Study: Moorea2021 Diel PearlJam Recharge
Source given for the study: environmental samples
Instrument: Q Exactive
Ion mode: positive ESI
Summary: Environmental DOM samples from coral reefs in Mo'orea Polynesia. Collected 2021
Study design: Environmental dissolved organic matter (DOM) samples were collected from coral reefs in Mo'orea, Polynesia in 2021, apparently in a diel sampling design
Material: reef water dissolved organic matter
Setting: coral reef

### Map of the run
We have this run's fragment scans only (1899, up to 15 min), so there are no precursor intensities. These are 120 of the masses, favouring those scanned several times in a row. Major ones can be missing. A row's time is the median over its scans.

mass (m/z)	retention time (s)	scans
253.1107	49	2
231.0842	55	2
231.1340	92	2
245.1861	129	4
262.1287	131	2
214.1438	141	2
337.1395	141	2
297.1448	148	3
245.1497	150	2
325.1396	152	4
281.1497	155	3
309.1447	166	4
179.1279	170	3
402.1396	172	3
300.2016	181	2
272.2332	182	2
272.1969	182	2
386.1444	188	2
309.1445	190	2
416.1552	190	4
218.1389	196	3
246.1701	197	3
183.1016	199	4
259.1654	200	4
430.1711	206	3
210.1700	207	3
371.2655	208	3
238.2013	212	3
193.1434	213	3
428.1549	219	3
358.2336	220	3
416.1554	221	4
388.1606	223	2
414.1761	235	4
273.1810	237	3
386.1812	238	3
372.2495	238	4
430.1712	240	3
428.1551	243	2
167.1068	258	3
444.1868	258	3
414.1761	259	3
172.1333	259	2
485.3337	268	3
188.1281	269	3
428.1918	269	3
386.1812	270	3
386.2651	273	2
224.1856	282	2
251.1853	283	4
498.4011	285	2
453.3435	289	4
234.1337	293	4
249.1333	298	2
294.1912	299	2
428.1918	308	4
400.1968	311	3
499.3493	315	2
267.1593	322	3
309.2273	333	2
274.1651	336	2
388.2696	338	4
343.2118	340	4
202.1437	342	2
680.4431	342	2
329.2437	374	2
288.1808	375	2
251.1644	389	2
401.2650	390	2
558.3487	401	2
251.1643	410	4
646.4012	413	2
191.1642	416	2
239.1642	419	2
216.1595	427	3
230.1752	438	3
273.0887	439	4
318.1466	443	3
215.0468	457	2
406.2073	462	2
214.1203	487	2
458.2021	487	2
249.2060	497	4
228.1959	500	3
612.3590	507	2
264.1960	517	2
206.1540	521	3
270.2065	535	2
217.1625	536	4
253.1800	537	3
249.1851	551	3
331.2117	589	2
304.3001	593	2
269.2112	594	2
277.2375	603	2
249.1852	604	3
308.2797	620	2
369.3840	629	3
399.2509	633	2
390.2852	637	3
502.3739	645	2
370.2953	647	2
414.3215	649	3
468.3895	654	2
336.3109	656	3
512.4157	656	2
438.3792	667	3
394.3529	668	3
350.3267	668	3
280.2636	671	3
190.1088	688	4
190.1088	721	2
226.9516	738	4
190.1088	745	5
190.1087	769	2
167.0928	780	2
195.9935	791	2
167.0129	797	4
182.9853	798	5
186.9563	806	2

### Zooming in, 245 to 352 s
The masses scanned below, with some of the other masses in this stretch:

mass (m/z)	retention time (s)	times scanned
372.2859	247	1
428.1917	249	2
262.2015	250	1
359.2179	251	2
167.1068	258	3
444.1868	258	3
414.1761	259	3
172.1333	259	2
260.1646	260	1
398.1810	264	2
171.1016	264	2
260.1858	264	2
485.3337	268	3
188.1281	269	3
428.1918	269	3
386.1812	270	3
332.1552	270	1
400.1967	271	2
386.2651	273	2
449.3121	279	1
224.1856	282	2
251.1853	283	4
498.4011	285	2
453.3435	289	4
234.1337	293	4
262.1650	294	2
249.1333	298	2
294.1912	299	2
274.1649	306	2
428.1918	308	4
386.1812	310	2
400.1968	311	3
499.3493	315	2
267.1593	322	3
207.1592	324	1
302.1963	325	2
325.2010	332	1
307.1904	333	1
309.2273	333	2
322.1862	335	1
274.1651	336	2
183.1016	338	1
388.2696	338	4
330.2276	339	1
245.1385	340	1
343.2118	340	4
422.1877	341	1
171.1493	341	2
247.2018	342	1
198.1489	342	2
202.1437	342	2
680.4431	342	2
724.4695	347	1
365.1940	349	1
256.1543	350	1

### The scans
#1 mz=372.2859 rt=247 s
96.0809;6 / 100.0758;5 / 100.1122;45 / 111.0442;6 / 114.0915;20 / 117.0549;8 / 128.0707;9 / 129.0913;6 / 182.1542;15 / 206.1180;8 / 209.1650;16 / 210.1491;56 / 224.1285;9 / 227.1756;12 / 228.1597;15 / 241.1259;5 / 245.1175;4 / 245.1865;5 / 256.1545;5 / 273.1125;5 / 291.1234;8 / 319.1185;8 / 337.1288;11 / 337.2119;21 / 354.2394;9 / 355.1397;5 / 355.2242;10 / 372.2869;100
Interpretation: Best ion formula, uncertain: C19H38N3O4+.
Assigned peaks: m/z 96.0809 C6H10N+ | m/z 100.0758 C5H10NO+ | m/z 100.1122 C6H14N+ | m/z 111.0442 C6H7O2+ | m/z 114.0915 C6H12NO+ | m/z 117.0549 C5H9O3+ | m/z 128.0707 C6H10NO2+ | m/z 129.0913 C7H13O2+ | m/z 182.1542 C11H20NO+ | m/z 209.1650 C12H21N2O+ | m/z 210.1491 C12H20NO2+ | m/z 227.1756 C12H23N2O2+ | m/z 228.1597 C12H22NO3+ | m/z 245.1865 C12H25N2O3+ | m/z 256.1545 C13H22NO4+ | m/z 372.2869 C19H38N3O4+ precursor

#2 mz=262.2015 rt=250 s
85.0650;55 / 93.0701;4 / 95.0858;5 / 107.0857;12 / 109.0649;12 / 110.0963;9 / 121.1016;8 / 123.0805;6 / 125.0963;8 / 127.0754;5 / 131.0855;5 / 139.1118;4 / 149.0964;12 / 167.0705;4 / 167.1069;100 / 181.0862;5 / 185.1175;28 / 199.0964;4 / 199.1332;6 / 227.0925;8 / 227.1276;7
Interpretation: Ion C13H28NO4+, likely [M+NH4]+ of C13H24O4; structure open.
Assigned peaks: m/z 85.0650 C5H9O+ | m/z 93.0701 C7H9+ | m/z 95.0858 C7H11+ | m/z 107.0857 C8H11+ | m/z 109.0649 C7H9O+ | m/z 121.1016 C9H13+ | m/z 123.0805 C8H11O+ | m/z 125.0963 C8H13O+ | m/z 127.0754 C7H11O2+ | m/z 131.0855 C10H11+ | m/z 139.1118 C9H15O+ | m/z 149.0964 C10H13O+ | m/z 167.1069 C10H15O2+ | m/z 185.1175 C10H17O3+ | m/z 199.1332 C11H19O3+

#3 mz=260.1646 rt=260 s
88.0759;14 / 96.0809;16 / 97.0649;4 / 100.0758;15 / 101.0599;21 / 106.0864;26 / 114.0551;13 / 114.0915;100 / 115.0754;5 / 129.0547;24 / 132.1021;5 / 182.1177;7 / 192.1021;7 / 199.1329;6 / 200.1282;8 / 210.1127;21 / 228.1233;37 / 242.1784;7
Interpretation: The ion is C16H22NO2+.
Assigned peaks: m/z 88.0759 C4H10NO+ | m/z 96.0809 C6H10N+ | m/z 97.0649 C6H9O+ | m/z 100.0758 C5H10NO+ | m/z 101.0599 C5H9O2+ | m/z 106.0864 C4H12NO2+ | m/z 114.0551 C5H8NO2+ | m/z 114.0915 C6H12NO+ | m/z 115.0754 C6H11O2+ | m/z 132.1021 C6H14NO2+ | m/z 182.1177 C10H16NO2+ (C6H6 lost) | m/z 192.1021 C11H14NO2+ (C5H8 lost)

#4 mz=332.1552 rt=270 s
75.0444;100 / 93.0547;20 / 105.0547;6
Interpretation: Ion C11H26NO10+, likely [M+NH4]+ of C11H22O10; structure open.
Assigned peaks: m/z 75.0444 C3H7O2+ | m/z 93.0547 C3H9O3+ | m/z 105.0547 C4H9O3+

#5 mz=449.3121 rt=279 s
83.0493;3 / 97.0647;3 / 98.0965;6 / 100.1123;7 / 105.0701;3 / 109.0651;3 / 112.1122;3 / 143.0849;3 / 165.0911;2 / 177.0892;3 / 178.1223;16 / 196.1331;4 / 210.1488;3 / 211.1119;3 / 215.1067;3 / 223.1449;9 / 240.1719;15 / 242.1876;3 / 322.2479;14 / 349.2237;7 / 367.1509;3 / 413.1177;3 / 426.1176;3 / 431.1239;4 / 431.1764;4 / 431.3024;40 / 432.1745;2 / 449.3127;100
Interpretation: The ion is C24H41N4O4+.
Assigned peaks: m/z 83.0493 C5H7O+ | m/z 97.0647 C6H9O+ | m/z 98.0965 C6H12N+ | m/z 100.1123 C6H14N+ | m/z 105.0701 C8H9+ | m/z 109.0651 C7H9O+ | m/z 112.1122 C7H14N+ | m/z 143.0849 C11H11+ | m/z 165.0911 C10H13O2+ | m/z 178.1223 C11H16NO+ | m/z 196.1331 C11H18NO2+ | m/z 210.1488 C12H20NO2+ | m/z 211.1119 C15H15O+ | m/z 215.1067 C14H15O2+ | m/z 223.1449 C12H19N2O2+ | m/z 349.2237 C18H29N4O3+ | m/z 431.3024 C24H39N4O3+ (H2O lost) | m/z 449.3127 C24H41N4O4+ precursor

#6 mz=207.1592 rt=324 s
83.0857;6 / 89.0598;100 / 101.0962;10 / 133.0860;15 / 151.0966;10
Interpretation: Best structure, with high confidence: Triethylene glycol monobutyl ether, CCCCOCCOCCOCCO (C10H22O4, [M+H]+). Class: Organooxygen compounds.
Chance of each structure for C10H22O4 [M+H]+: Triethylene glycol monobutyl ether, CCCCOCCOCCOCCO 0.98 | other 0.02
Assigned peaks: m/z 83.0857 C6H11+ | m/z 89.0598 C4H9O2+ (piece *CCOCCO) | m/z 101.0962 C6H13O+ (piece *CCOCCCC) | m/z 133.0860 C6H13O3+ (piece *CCOCCOCCO) | m/z 151.0966 C6H15O4+ (piece *OCCOCCOCCO)

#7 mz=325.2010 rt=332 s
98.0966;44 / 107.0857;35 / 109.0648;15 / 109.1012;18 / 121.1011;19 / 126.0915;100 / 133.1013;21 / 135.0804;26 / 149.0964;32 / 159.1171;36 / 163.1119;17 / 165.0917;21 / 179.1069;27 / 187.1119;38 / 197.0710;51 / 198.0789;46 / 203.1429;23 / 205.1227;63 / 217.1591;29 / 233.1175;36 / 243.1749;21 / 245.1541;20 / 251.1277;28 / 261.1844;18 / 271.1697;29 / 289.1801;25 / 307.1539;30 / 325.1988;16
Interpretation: Ion C18H29O5+, likely [M+H]+ of C18H28O5; structure open.
Assigned peaks: m/z 107.0857 C8H11+ | m/z 109.0648 C7H9O+ | m/z 109.1012 C8H13+ | m/z 121.1011 C9H13+ | m/z 133.1013 C10H13+ | m/z 135.0804 C9H11O+ | m/z 149.0964 C10H13O+ | m/z 159.1171 C12H15+ | m/z 163.1119 C11H15O+ | m/z 165.0917 C10H13O2+ | m/z 179.1069 C11H15O2+ | m/z 203.1429 C14H19O+ | m/z 205.1227 C13H17O2+ | m/z 217.1591 C15H21O+ | m/z 243.1749 C17H23O+ | m/z 245.1541 C16H21O2+ | m/z 251.1277 C14H19O4+ (C4H10O lost) | m/z 261.1844 C17H25O2+ (CH2O2 + H2O lost) | m/z 271.1697 C18H23O2+ (3 H2O lost) | m/z 289.1801 C18H25O3+ (2 H2O lost) | m/z 325.1988 C18H29O5+ precursor

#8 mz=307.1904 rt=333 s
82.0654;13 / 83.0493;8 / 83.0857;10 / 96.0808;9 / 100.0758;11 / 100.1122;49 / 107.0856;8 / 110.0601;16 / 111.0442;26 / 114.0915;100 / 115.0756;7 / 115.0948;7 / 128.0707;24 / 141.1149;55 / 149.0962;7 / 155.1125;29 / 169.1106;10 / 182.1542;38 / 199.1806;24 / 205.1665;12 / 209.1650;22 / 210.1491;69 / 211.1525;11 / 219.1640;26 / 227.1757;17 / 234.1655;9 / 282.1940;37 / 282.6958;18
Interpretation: The ion is C18H27O4+. A better scan would help confirm this. Some main peaks are unassigned, so the spectrum may be mixed.

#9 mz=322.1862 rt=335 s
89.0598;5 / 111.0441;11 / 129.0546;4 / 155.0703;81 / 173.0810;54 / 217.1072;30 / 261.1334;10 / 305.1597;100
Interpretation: [M+NH4]+ of C14H24O7; best candidate, uncertain: 1,4,7,10,13-pentaoxacyclononadecane-14,19-dione, O=C1CCCCC(=O)OCCOCCOCCOCCO1.
Chance of each structure for C14H24O7 [M+NH4]+: 1,4,7,10,13-pentaoxacyclononadecane-14,19-dione, O=C1CCCCC(=O)OCCOCCOCCOCCO1 0.53 | other 0.47
Assigned peaks: m/z 89.0598 C4H9O2+ | m/z 111.0441 C6H7O2+ | m/z 129.0546 C6H9O3+ | m/z 155.0703 C8H11O3+ | m/z 173.0810 C8H13O4+ | m/z 217.1072 C10H17O5+ | m/z 261.1334 C12H21O6+ (C2H7NO lost) | m/z 305.1597 C14H25O7+ (NH3 lost)

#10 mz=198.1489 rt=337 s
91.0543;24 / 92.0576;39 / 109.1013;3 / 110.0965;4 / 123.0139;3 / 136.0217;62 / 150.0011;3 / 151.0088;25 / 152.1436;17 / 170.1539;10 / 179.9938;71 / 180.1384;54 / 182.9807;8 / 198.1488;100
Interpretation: The ion is C11H20NO2+.

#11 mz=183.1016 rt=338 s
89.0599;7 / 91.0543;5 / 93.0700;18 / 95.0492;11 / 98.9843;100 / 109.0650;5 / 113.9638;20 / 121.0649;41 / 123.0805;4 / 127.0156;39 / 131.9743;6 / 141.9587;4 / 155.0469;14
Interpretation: Ion C10H15O3+, likely [M+H]+ of C10H14O3; structure open. Some main peaks are unassigned, so the spectrum may be mixed.

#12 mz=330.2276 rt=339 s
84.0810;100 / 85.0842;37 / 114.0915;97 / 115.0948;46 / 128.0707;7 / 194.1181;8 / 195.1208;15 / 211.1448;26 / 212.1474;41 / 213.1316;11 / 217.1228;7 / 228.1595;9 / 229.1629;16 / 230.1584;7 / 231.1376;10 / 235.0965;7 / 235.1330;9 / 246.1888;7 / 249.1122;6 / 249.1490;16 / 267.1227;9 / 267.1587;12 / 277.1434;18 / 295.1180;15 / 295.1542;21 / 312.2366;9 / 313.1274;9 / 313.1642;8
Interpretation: Best ion formula, uncertain: C17H32NO5+.

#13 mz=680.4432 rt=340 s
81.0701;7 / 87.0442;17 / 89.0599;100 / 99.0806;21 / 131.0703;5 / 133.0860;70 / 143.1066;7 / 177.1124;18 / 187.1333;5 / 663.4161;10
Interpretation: [M+NH4]+ of C30H62O15; a weak lead is OCCOCCOCCOCCOCCOCCOCCCCOCCOCCOCCOCCOCCOCCOCCO or something close to it. Class: Organooxygen compounds.
Assigned peaks: m/z 81.0701 C6H9+ | m/z 87.0442 C4H7O2+ | m/z 89.0599 C4H9O2+ | m/z 99.0806 C6H11O+ | m/z 131.0703 C6H11O3+ | m/z 133.0860 C6H13O3+ | m/z 143.1066 C8H15O2+ | m/z 177.1124 C8H17O4+ | m/z 187.1333 C10H19O3+ | m/z 663.4161 C30H63O15+ (NH3 lost)

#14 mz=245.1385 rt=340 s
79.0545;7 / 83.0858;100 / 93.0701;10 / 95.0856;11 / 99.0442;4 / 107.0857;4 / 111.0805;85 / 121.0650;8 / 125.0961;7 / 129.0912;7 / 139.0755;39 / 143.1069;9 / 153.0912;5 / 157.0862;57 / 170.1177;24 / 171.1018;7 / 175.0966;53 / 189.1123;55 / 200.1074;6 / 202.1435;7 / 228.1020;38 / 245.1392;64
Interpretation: Ion C12H21O5+, likely [M+H]+ of C12H20O5; structure open.
Assigned peaks: m/z 79.0545 C6H7+ | m/z 83.0858 C6H11+ | m/z 93.0701 C7H9+ | m/z 95.0856 C7H11+ | m/z 99.0442 C5H7O2+ | m/z 107.0857 C8H11+ | m/z 111.0805 C7H11O+ | m/z 121.0650 C8H9O+ | m/z 125.0961 C8H13O+ | m/z 129.0912 C7H13O2+ | m/z 139.0755 C8H11O2+ | m/z 143.1069 C8H15O2+ | m/z 153.0912 C9H13O2+ (C3H8O3 lost) | m/z 157.0862 C8H13O3+ (C4H8O2 lost) | m/z 171.1018 C9H15O3+ (C3H6O2 lost) | m/z 175.0966 C8H15O4+ (C4H6O lost) | m/z 189.1123 C9H17O4+ (C3H4O lost) | m/z 245.1392 C12H21O5+ precursor

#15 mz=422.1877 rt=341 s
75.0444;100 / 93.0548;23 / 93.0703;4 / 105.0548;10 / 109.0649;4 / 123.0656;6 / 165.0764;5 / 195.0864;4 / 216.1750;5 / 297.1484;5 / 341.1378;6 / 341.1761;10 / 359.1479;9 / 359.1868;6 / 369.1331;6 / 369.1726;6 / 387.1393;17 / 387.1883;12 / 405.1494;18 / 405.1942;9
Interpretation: Small ions: 123.0656 C4H11O4+, 105.0548 C4H9O3+, 93.0548 C3H9O3+, 75.0444 C3H7O2+.

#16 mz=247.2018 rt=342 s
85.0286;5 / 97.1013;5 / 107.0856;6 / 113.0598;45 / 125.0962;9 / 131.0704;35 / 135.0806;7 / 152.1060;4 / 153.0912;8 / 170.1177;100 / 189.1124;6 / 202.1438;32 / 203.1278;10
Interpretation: Best ion formula, uncertain: C12H27N2O3+. Another ion of the same compound would help confirm this.
Assigned peaks: m/z 85.0286 C4H5O2+ | m/z 97.1013 C7H13+ | m/z 107.0856 C8H11+ | m/z 113.0598 C6H9O2+ | m/z 125.0962 C8H13O+ | m/z 131.0704 C6H11O3+ | m/z 135.0806 C9H11O+ | m/z 170.1177 C9H16NO2+ | m/z 202.1438 C10H20NO3+ (C2H7N lost)

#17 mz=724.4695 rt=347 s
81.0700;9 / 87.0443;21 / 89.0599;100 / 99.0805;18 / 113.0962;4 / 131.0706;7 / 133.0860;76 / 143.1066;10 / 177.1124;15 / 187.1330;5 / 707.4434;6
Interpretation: Best ion formula, uncertain: C32H70NO16+.
Chance of each structure for C32H66O16 [M+NH4]+: OCCOCCOCCOCCOCCOCCOCCOCCCCOCCOCCOCCOCCOCCOCCOCCO (in silico) 0.11 | CCOCCOCCOCCOCCOCCOCCOCCOCCOCCOCCOCCOCCOCCOCCOCCO 0.04 | other 0.85
Assigned peaks: m/z 81.0700 C6H9+ | m/z 87.0443 C4H7O2+ | m/z 89.0599 C4H9O2+ | m/z 99.0805 C6H11O+ | m/z 113.0962 C7H13O+ | m/z 131.0706 C6H11O3+ | m/z 133.0860 C6H13O3+ | m/z 143.1066 C8H15O2+ | m/z 177.1124 C8H17O4+ | m/z 187.1330 C10H19O3+ | m/z 707.4434 C32H67O16+ (NH3 lost)

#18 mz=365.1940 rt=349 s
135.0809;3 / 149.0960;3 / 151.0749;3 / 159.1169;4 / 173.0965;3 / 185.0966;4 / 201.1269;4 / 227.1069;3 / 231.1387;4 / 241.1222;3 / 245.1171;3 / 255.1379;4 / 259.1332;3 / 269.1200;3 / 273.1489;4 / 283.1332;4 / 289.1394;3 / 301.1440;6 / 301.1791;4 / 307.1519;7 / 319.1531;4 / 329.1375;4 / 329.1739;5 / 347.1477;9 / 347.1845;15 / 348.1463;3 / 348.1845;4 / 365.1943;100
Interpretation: Ion C18H30NaO6+, likely [M+Na]+ of C18H30O6; structure open. A better scan would help confirm this.
Assigned peaks: m/z 135.0809 C9H11O+ | m/z 149.0960 C10H13O+ | m/z 151.0749 C9H11O2+ | m/z 159.1169 C12H15+ | m/z 173.0965 C12H13O+ | m/z 185.0966 C13H13O+ | m/z 227.1069 C15H15O2+ | m/z 231.1387 C15H19O2+ | m/z 241.1222 C16H17O2+ | m/z 245.1171 C15H17O3+ | m/z 255.1379 C17H19O2+ | m/z 259.1332 C16H19O3+ | m/z 273.1489 C17H21O3+ | m/z 307.1519 C15H24NaO5+ (C3H6O lost) | m/z 365.1943 C18H30NaO6+ precursor

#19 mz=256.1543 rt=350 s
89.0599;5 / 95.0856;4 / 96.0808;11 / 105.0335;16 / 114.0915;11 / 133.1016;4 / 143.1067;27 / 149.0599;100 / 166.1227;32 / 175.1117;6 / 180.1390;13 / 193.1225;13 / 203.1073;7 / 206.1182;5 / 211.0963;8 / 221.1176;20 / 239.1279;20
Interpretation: The ion is C13H22NO4+. Possibly formed in the source.
Assigned peaks: m/z 89.0599 C4H9O2+ | m/z 95.0856 C7H11+ | m/z 105.0335 C7H5O+ | m/z 133.1016 C10H13+ | m/z 143.1067 C8H15O2+ | m/z 166.1227 C10H16NO+ (C3H6O3 lost) | m/z 175.1117 C12H15O+ | m/z 180.1390 C11H18NO+ (C2H4O3 lost) | m/z 193.1225 C12H17O2+ (CH5NO2 lost) | m/z 203.1073 C13H15O2+ (2 H2O + NH3 lost) | m/z 206.1182 C12H16NO2+ | m/z 211.0963 C11H15O4+ (C2H7N lost) | m/z 221.1176 C13H17O3+ (H2O + NH3 lost) | m/z 239.1279 C13H19O4+ (NH3 lost)

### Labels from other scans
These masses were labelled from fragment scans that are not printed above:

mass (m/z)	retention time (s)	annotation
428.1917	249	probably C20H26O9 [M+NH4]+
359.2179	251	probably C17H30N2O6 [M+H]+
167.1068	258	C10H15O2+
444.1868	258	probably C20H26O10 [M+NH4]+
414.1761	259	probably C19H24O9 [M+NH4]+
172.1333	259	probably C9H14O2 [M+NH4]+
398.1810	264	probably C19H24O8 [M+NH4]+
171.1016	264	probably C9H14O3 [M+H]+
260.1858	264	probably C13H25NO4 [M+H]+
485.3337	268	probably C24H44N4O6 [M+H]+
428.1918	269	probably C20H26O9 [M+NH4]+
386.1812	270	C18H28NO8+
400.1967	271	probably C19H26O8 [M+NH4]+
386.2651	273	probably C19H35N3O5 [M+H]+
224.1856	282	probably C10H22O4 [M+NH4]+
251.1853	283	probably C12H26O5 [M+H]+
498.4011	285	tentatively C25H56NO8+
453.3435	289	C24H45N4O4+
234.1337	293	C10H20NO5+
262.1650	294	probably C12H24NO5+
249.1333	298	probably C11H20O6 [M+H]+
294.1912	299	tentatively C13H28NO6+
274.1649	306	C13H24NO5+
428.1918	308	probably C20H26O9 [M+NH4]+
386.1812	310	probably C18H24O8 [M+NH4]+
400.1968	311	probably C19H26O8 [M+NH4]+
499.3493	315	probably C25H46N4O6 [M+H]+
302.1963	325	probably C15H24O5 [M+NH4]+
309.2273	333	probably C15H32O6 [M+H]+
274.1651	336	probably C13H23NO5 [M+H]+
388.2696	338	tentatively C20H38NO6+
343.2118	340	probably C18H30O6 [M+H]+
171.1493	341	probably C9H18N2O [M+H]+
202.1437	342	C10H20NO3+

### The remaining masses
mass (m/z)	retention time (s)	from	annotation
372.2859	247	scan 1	tentatively C19H38N3O4+
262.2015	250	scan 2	probably C13H24O4 [M+NH4]+
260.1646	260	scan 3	C16H22NO2+
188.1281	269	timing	probably [M+NH4]+ of the molecule that gives 171.1016 (C9H14O3)
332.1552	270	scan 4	probably C11H22O10 [M+NH4]+
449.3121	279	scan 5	C24H41N4O4+
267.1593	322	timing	probably [M+H-H2O]+ of the molecule that gives 302.1963 (C15H24O5)
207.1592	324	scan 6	Triethylene glycol monobutyl ether, C10H22O4 [M+H]+, usually a lab contaminant
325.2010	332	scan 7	probably C18H28O5 [M+H]+
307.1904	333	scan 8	probably C18H27O4+ (the spectrum may be mixed)
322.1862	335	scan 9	tentatively 1,4,7,10,13-pentaoxacyclononadecane-14,19-dione, C14H24O7 [M+NH4]+, usually a lab contaminant
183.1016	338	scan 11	probably C10H14O3 [M+H]+ (the spectrum may be mixed)
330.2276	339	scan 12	tentatively C17H32NO5+
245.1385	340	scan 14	probably C12H20O5 [M+H]+
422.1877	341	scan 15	unknown
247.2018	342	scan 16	tentatively C12H27N2O3+
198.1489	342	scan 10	probably C11H20NO2+
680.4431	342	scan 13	tentatively OCCOCCOCCOCCOCCOCCOCCCCOCCOCCOCCOCCOCCOCCOCCO or an isomer, C30H62O15 [M+NH4]+, usually a lab contaminant
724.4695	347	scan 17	tentatively C32H70NO16+, in a PEG-type series, so probably a contaminant
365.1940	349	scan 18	probably C18H30O6 [M+Na]+
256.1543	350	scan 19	C13H22NO4+

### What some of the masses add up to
- At 264 s, 2 masses probably come from one molecule, C9H14O3: 171.1016 [M+H]+ and 188.1281 [M+NH4]+.
- At 325 s, 2 masses probably come from one molecule, C15H24O5: 302.1963 [M+NH4]+ and 267.1593 [M+H-H2O]+.